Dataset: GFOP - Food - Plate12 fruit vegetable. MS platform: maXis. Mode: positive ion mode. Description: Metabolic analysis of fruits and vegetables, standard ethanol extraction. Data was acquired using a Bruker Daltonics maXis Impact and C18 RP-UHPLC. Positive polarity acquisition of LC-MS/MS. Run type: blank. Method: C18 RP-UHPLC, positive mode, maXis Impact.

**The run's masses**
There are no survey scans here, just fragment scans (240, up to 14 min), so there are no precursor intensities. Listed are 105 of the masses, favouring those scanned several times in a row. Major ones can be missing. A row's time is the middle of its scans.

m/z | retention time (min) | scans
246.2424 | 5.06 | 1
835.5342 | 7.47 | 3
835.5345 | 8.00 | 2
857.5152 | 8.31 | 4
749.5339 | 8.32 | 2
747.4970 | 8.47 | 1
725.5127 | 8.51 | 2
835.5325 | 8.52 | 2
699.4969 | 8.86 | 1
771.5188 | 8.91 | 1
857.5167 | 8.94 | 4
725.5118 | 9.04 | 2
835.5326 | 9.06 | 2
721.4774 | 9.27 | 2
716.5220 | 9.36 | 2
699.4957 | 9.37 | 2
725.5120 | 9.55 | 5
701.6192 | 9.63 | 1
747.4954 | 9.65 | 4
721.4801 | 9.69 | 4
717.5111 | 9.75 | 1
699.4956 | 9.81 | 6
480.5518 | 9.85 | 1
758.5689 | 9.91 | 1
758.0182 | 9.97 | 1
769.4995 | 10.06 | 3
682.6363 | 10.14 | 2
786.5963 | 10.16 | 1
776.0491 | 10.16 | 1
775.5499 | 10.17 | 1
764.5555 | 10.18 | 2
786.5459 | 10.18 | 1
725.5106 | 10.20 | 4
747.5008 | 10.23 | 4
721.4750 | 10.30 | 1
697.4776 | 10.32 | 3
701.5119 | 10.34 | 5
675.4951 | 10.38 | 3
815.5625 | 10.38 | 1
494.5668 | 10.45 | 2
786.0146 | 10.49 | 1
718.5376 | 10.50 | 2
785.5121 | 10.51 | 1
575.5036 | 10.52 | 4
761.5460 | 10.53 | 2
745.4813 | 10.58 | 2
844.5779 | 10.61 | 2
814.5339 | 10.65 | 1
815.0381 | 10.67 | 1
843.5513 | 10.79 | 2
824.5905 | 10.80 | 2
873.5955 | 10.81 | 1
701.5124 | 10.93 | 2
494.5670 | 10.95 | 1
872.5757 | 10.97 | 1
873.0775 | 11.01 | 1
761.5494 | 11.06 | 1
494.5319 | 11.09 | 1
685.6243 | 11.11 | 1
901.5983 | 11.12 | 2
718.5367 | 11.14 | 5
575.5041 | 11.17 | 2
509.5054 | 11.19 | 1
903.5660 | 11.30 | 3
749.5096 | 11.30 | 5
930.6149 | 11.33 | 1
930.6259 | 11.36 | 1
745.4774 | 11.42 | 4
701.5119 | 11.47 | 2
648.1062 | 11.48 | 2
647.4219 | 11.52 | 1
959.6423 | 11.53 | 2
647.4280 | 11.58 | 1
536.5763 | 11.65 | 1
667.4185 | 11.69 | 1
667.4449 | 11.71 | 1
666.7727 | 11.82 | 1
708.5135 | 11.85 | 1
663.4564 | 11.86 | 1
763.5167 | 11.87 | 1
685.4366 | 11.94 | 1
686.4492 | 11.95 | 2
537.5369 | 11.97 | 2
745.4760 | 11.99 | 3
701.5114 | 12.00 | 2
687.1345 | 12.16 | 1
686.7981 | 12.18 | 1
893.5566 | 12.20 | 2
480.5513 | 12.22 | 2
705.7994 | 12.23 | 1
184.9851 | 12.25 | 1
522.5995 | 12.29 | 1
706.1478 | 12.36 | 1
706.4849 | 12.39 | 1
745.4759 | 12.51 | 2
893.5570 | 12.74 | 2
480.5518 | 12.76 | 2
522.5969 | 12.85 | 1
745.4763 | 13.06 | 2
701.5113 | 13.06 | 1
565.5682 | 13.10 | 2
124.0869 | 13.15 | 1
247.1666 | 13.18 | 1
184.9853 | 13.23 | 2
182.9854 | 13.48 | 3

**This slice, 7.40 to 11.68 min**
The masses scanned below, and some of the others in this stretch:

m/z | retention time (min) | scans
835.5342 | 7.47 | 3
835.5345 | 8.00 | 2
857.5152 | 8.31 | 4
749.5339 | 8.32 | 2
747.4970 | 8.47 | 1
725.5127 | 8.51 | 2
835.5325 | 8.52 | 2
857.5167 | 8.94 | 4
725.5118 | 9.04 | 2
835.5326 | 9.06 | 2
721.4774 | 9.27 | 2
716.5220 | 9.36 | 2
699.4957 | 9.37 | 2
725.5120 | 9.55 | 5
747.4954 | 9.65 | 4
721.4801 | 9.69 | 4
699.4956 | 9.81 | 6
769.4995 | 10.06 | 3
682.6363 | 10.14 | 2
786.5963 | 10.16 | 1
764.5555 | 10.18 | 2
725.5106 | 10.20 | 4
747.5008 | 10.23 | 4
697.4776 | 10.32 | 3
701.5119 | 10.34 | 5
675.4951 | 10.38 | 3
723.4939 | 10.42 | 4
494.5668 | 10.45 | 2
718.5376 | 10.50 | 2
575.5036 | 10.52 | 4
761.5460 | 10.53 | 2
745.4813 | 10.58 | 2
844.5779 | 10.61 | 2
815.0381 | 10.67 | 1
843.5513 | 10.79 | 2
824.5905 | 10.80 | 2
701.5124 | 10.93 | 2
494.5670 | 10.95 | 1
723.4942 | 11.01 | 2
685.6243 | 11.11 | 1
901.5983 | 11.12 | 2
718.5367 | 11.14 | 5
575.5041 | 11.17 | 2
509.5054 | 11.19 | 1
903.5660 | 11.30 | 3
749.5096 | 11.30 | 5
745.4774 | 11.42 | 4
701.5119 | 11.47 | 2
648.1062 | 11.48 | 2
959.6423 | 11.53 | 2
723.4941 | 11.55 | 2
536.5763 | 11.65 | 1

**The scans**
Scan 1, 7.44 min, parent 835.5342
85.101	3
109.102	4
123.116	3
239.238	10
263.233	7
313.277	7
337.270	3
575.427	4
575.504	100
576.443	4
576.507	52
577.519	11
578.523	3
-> Tentatively the lipid PI 34:2 (C43H79O13P, [M+H]+). (p = 0.64).
Peaks: 577.519: C37H69O4+ | 576.507: C37H68O4+• | 575.504: C37H67O4+ | 239.238: C16H31O+

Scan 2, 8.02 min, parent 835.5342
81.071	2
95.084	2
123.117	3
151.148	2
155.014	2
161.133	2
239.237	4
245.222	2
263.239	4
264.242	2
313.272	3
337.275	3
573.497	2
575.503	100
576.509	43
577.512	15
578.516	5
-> Tentatively the lipid PI 34:2 (C43H79O13P, [M+H]+). (p = 0.64).
Peaks: 575.503: C37H67O4+ | 239.237: C16H31O+

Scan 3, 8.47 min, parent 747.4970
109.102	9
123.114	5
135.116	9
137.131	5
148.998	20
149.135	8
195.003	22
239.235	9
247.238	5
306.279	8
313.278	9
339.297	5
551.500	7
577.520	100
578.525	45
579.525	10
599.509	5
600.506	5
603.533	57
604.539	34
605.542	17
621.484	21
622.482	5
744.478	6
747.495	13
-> Tentatively CCC=CCC=CCC=CCCCCCC(=O)OC(COC(=O)CCCCCCCCCC=CCCCCCCCC)COP(=O)(O)OCC or a related isomer (C41H73O8P, [M+Na]+). Another ion of the same compound would help confirm this. (p = 0.52).
Peaks: 747.495: C41H73NaO8P+ precursor | 239.235: C16H31O+ | 195.003: C3H9NaO6P+ | 148.998: C2H7NaO4P+ | 109.102: C8H13+

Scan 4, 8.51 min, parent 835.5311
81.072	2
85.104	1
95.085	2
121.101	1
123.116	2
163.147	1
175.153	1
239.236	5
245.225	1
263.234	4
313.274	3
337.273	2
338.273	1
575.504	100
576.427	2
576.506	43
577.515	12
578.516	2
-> Tentatively the lipid PI 34:2 (C43H79O13P, [M+H]+). (p = 0.64).
Peaks: 575.504: C37H67O4+ | 239.236: C16H31O+

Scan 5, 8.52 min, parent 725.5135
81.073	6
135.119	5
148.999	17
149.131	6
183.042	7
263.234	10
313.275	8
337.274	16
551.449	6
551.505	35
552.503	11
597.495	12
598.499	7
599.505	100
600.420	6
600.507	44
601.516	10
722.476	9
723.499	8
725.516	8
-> Elutes with scan 3, and the two masses fit one molecule, C41H73O8P, as [M+Na]+ there and [M+H]+ here. So this ion is probably C41H74O8P+.
Peaks: 725.516: C41H74O8P+ precursor | 601.516: C39H69O4+ | 599.505: C39H67O4+ | 551.505: C35H67O4+ | 337.274: C21H37O3+ | 313.275: C19H37O3+ | 183.042: C5H12O5P+ | 148.999: C4H6O4P+

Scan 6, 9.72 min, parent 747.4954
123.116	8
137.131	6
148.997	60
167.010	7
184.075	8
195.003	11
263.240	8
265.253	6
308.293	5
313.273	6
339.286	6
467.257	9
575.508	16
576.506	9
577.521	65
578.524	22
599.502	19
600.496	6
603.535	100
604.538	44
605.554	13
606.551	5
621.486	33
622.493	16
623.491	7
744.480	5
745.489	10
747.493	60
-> C41H73NaO8P+; most likely C41H73O8P as [M+Na]+. No structure assigned. (p = 0.82). Likely class: Glycerophospholipids. This scan alone may not settle the call.
Peaks: 605.554: C39H73O4+ | 577.521: C37H69O4+ | 467.257: C25H40O6P+ | 339.286: C19H40NaO3+ | 313.273: C19H37O3+ | 265.253: C18H33O+ | 195.003: C3H9NaO6P+ | 148.997: C2H7NaO4P+ | 123.116: C9H15+

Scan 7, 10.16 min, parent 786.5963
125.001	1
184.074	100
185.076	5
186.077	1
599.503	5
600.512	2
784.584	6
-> Composition C44H85NO8P+; not identified further. (p = 1.00). Likely class: Glycerophospholipids.
Peaks: 184.074: C5H15NO4P+

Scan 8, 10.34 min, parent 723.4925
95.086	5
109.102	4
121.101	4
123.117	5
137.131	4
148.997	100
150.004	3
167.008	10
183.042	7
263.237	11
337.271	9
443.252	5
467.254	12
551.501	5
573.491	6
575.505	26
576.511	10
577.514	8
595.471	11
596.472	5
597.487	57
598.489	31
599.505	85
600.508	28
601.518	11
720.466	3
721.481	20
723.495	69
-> Tentatively CCCCCC=CCC=CCCCCCCCC(=O)OCC(COP(=O)(O)OCC)OC(=O)CCCCCCCCCCCCCCC or a related isomer (C39H73O8P, [M+Na]+). (p = 0.52). Likely class: Glycerophospholipids. Another ion of the same compound would help confirm this.
Peaks: 723.495: C39H73NaO8P+ precursor | 601.518: C37H70NaO4+ | 599.505: C37H68NaO4+ | 573.491: C37H65O4+ | 467.254: C23H41NaO6P+ | 443.252: C21H41NaO6P+ | 337.271: C19H38NaO3+ | 263.237: C18H31O+ | 167.008: C2H9NaO5P+ | 148.997: C2H7NaO4P+ | 123.117: C9H15+ | 109.102: C8H13+ | 95.086: C7H11+

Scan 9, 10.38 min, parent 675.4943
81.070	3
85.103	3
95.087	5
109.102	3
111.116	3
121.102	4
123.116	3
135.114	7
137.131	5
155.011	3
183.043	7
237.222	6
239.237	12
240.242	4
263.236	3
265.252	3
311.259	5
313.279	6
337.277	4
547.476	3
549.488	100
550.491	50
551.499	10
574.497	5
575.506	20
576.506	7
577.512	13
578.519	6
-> C37H72O8P+; most likely C37H71O8P as [M+H]+. No structure assigned. (p = 0.90). Likely class: Glycerophospholipids. This scan alone may not settle the call.
Peaks: 575.506: C37H67O4+ | 549.488: C35H65O4+ | 311.259: C19H35O3+ | 239.237: C16H31O+ | 237.222: C16H29O+ | 183.043: C12H7O2+

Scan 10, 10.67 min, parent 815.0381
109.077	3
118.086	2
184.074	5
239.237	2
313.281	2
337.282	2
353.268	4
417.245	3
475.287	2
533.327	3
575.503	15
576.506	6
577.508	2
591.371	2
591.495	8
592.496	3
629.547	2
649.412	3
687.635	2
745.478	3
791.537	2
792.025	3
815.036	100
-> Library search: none. No confident formula. Small ions: 118.086 C5H12NO2+, 109.077 C6H9N2+.

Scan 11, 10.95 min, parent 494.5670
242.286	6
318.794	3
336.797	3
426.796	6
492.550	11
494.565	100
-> Reads as inorganic or metal-containing ion. This scan alone may not settle the call. (p = 0.63)

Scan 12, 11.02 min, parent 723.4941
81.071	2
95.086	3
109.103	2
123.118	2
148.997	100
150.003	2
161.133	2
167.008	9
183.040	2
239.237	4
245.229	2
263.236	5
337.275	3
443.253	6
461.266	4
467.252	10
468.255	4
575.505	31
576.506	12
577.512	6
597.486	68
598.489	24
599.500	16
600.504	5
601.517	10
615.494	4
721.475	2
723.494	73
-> Tentatively CCCCCC=CCC=CCCCCCCCC(=O)OCC(COP(=O)(O)OCC)OC(=O)CCCCCCCCCCCCCCC or a related isomer (C39H73O8P, [M+Na]+). (p = 0.53). Likely class: Glycerophospholipids.
Peaks: 723.494: C39H73NaO8P+ precursor | 615.494: C37H68NaO5+ | 601.517: C37H70NaO4+ | 599.500: C37H68NaO4+ | 467.252: C23H41NaO6P+ | 443.253: C21H41NaO6P+ | 239.237: C16H31O+ | 167.008: C2H9NaO5P+ | 148.997: C2H7NaO4P+

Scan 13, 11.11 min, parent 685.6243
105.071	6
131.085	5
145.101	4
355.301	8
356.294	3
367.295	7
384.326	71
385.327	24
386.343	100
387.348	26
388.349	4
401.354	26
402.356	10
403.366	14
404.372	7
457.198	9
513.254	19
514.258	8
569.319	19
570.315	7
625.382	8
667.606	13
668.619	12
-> Tentative composition C44H81N2O3+. (p = 0.59).
Candidates for C44H80N2O3 [M+H]+, with the chance of each: CCCCCCCCCCCCCCCCCC(=O)NCc1cccc(CNC(=O)CCCCCCCCCCC(O)CCCCCC)c1 (26%) | other (74%)
Peaks: 668.619: C44H80N2O2+• | 403.366: C26H47N2O+ | 401.354: C26H45N2O+ | 386.343: C26H44NO+ | 384.326: C26H42NO+ | 367.295: C21H39N2O3+ | 355.301: C25H39O+ | 145.101: C11H13+ | 131.085: C10H11+ | 105.071: C8H9+

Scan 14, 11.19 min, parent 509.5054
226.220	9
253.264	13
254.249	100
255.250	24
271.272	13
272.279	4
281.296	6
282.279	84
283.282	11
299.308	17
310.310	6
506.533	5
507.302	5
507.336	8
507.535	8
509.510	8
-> [M+H]+ of C32H64N2O2; probably N-[2-(tetradecanoylamino)ethyl]hexadecanamide, CCCCCCCCCCCCCCCC(=O)NCCNC(=O)CCCCCCCCCCCCC or a near isomer. This scan alone may not settle the call. (p = 0.71).
Peaks: 310.310: C20H40NO+ | 282.279: C18H36NO+ | 281.296: C18H37N2+ | 254.249: C16H32NO+ | 253.264: C16H33N2+

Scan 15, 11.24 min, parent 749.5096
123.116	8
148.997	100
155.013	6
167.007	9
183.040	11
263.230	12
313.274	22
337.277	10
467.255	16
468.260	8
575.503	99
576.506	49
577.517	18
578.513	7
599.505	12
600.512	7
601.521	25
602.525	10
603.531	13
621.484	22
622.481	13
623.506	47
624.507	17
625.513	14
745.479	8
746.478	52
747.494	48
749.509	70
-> C41H75NaO8P+; most likely C41H75O8P as [M+Na]+. No structure assigned. (p = 0.89). Likely class: Glycerophospholipids. This scan alone may not settle the call.
Peaks: 749.509: C41H75NaO8P+ precursor | 601.521: C39H69O4+ | 313.274: C19H37O3+ | 148.997: C2H7NaO4P+

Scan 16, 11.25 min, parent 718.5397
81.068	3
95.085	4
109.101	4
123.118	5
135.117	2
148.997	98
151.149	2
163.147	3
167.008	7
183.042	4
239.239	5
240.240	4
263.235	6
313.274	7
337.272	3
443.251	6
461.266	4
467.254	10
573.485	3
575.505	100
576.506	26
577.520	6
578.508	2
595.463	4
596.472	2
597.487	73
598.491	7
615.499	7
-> Tentatively 1-palmitoyl-2-linoleoyl-glycero-3-phosphoethanol, CCCCCC=CCC=CCCCCCCCC(=O)OC(COC(=O)CCCCCCCCCCCCCCC)COP(=O)(O)OCC or a related isomer (C39H73O8P, [M+NH4]+). (p = 0.61). Likely class: Glycerophospholipids.
Peaks: 615.499: C39H67O5+ | 597.487: C32H70O7P+ | 577.520: C37H69O4+ | 575.505: C37H67O4+ | 313.274: C19H37O3+ | 263.235: C18H31O+ | 183.042: C5H12O5P+ | 123.118: C9H15+ | 109.101: C8H13+ | 95.085: C7H11+

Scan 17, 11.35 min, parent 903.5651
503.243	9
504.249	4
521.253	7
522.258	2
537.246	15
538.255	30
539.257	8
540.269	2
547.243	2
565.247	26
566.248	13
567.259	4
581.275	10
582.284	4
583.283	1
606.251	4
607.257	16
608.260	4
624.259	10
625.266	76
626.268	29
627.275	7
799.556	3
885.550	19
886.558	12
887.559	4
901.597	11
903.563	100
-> Tentative composition C55H75N4O7+. The call may need more than this one scan. (p = 0.61).
Candidates for C55H74N4O7 [M+H]+, with the chance of each: C=Cc1c(C)c2cc3nc(c4c5nc(cc6[nH]c(cc1[nH]2)c(C)c6CC)C(C)=C5C(=O)OC4(O)C(=O)OC)C(CCC(=O)OCC=C(C)CCCC(C)CCCC(C)CCCC(C)C)C3C (10%) | other (90%)
Peaks: 903.563: C55H75N4O7+ precursor | 886.558: C55H74N4O6+• | 885.550: C55H73N4O6+ (H2O lost) | 625.266: C35H37N4O7+ | 624.259: C35H36N4O7+• | 607.257: C35H35N4O6+ | 606.251: C37H36NO7+ | 582.284: C36H40NO6+ | 581.275: C34H37N4O5+ | 567.259: C33H35N4O5+ | 565.247: C33H33N4O5+ | 538.255: C29H36N3O7+ | 537.246: C29H35N3O7+• | 504.249: C29H34N3O5+

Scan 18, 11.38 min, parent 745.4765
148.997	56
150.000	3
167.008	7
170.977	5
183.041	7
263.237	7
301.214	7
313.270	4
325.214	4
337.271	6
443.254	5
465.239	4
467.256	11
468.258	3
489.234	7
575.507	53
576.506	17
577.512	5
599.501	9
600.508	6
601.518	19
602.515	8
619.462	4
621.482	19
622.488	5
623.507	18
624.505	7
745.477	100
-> C41H71NaO8P+; most likely C41H71O8P as [M+Na]+. No structure assigned. Another ion of the same compound would help confirm this. (p = 0.83).
Peaks: 745.477: C41H71NaO8P+ precursor | 624.505: C39H69NaO4+• | 621.482: C39H66NaO4+ | 575.507: C37H67O4+ | 337.271: C19H38NaO3+ | 301.214: C18H30NaO2+ | 263.237: C18H31O+ | 167.008: C2H9NaO5P+ | 148.997: C2H7NaO4P+

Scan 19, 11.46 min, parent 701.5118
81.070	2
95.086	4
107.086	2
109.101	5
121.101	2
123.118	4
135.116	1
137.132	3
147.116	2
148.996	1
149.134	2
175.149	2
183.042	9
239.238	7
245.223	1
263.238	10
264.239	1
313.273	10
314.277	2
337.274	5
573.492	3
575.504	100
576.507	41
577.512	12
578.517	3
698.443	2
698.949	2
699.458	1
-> Tentatively 1-palmitoyl-2-linoleoyl-glycero-3-phosphoethanol, CCCCCC=CCC=CCCCCCCCC(=O)OC(COC(=O)CCCCCCCCCCCCCCC)COP(=O)(O)OCC or a related isomer (C39H73O8P, [M+H]+). (p = 0.56). Likely class: Glycerophospholipids.
Peaks: 575.504: C37H67O4+ | 337.274: C21H37O3+ | 313.273: C19H37O3+ | 263.238: C18H31O+ | 239.238: C16H31O+ | 183.042: C5H12O5P+ | 109.101: C8H13+ | 95.086: C7H11+

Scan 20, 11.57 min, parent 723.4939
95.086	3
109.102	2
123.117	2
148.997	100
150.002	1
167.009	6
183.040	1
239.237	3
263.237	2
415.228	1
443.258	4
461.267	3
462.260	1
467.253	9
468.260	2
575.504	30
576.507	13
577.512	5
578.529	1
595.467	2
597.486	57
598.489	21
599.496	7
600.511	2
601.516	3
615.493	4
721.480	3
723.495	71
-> Tentatively CCCCCC=CCC=CCCCCCCCC(=O)OCC(COP(=O)(O)OCC)OC(=O)CCCCCCCCCCCCCCC or a related isomer (C39H73O8P, [M+Na]+). (p = 0.53). Likely class: Glycerophospholipids.
Peaks: 723.495: C39H73NaO8P+ precursor | 467.253: C23H41NaO6P+ | 167.009: C2H9NaO5P+ | 148.997: C2H7NaO4P+

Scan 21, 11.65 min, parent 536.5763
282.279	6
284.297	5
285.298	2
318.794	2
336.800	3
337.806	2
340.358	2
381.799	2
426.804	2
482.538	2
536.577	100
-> Composition C36H74NO+; not identified further. This scan alone may not settle the call.

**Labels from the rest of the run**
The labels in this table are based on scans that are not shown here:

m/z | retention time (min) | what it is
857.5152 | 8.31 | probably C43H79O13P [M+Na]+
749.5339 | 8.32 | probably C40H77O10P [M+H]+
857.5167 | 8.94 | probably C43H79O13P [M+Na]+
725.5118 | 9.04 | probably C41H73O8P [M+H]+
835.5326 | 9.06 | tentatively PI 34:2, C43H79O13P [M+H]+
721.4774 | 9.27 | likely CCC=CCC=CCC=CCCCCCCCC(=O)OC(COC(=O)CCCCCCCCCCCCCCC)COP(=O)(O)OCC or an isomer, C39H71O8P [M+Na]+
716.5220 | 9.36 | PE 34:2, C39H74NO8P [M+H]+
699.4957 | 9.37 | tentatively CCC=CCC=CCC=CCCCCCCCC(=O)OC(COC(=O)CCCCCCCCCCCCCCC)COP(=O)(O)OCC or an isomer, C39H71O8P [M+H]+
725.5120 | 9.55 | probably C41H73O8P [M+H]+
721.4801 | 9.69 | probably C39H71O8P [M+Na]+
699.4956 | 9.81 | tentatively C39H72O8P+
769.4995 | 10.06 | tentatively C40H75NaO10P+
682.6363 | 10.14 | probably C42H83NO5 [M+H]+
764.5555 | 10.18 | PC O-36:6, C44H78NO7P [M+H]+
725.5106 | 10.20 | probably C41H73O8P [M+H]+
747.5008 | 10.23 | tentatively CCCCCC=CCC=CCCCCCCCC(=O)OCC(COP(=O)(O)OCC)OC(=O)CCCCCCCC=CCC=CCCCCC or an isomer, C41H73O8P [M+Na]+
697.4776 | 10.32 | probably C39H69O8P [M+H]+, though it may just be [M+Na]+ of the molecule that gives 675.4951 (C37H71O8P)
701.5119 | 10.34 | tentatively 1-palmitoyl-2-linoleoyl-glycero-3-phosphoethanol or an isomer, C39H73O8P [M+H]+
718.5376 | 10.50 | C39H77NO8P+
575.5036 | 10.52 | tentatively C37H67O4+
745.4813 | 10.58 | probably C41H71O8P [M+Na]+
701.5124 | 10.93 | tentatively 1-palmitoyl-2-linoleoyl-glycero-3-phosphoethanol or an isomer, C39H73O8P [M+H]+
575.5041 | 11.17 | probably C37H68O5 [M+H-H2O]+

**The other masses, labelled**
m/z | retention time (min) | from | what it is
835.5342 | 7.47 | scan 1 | tentatively PI 34:2, C43H79O13P [M+H]+
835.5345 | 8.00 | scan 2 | tentatively PI 34:2, C43H79O13P [M+H]+
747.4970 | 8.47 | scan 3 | tentatively CCC=CCC=CCC=CCCCCCC(=O)OC(COC(=O)CCCCCCCCCC=CCCCCCCCC)COP(=O)(O)OCC or an isomer, C41H73O8P [M+Na]+
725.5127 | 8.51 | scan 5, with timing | probably [M+H]+ of the molecule that gives 747.4970 (C41H73O8P)
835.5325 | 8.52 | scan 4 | tentatively PI 34:2, C43H79O13P [M+H]+
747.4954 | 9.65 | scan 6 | probably C41H73O8P [M+Na]+
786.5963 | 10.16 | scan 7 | C44H85NO8P+
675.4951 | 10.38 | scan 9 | probably C37H71O8P [M+H]+
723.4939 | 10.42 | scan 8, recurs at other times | tentatively CCCCCC=CCC=CCCCCCCCC(=O)OCC(COP(=O)(O)OCC)OC(=O)CCCCCCCCCCCCCCC or an isomer, C39H73O8P [M+Na]+ (perhaps background, or a peak's tail)
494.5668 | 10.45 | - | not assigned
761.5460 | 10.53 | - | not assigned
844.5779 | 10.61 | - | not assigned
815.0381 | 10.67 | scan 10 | not assigned
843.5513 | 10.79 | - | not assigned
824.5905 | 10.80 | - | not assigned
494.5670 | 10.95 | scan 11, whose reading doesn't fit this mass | not assigned
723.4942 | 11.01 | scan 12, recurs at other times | tentatively CCCCCC=CCC=CCCCCCCCC(=O)OCC(COP(=O)(O)OCC)OC(=O)CCCCCCCCCCCCCCC or an isomer, C39H73O8P [M+Na]+ (perhaps background, or a peak's tail)
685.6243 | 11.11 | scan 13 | tentatively C44H81N2O3+
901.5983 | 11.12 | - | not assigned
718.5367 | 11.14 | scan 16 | tentatively 1-palmitoyl-2-linoleoyl-glycero-3-phosphoethanol or an isomer, C39H73O8P [M+NH4]+
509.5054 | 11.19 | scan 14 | likely N-[2-(tetradecanoylamino)ethyl]hexadecanamide or an isomer, C32H64N2O2 [M+H]+, usually a lab contaminant
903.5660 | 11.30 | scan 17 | tentatively C55H75N4O7+
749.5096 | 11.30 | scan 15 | probably C41H75O8P [M+Na]+
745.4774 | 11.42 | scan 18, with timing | probably C41H71O8P [M+Na]+, though it may just be [M+2Na-H]+ of the molecule that gives 701.5119 (C39H73O8P)
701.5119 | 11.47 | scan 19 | tentatively 1-palmitoyl-2-linoleoyl-glycero-3-phosphoethanol or an isomer, C39H73O8P [M+H]+
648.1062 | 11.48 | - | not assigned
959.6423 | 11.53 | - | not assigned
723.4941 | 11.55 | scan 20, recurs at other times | tentatively CCCCCC=CCC=CCCCCCCCC(=O)OCC(COP(=O)(O)OCC)OC(=O)CCCCCCCCCCCCCCC or an isomer, C39H73O8P [M+Na]+ (perhaps background, or a peak's tail)
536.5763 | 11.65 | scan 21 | probably C36H74NO+

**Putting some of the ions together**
- At 8.47 min, 2 masses probably come from one molecule, tentatively CCC=CCC=CCC=CCCCCCC(=O)OC(COC(=O)CCCCCCCCCC=CCCCCCCCC)COP(=O)(O)OCC or an isomer (C41H73O8P): 747.4970 [M+Na]+ and 725.5127 [M+H]+.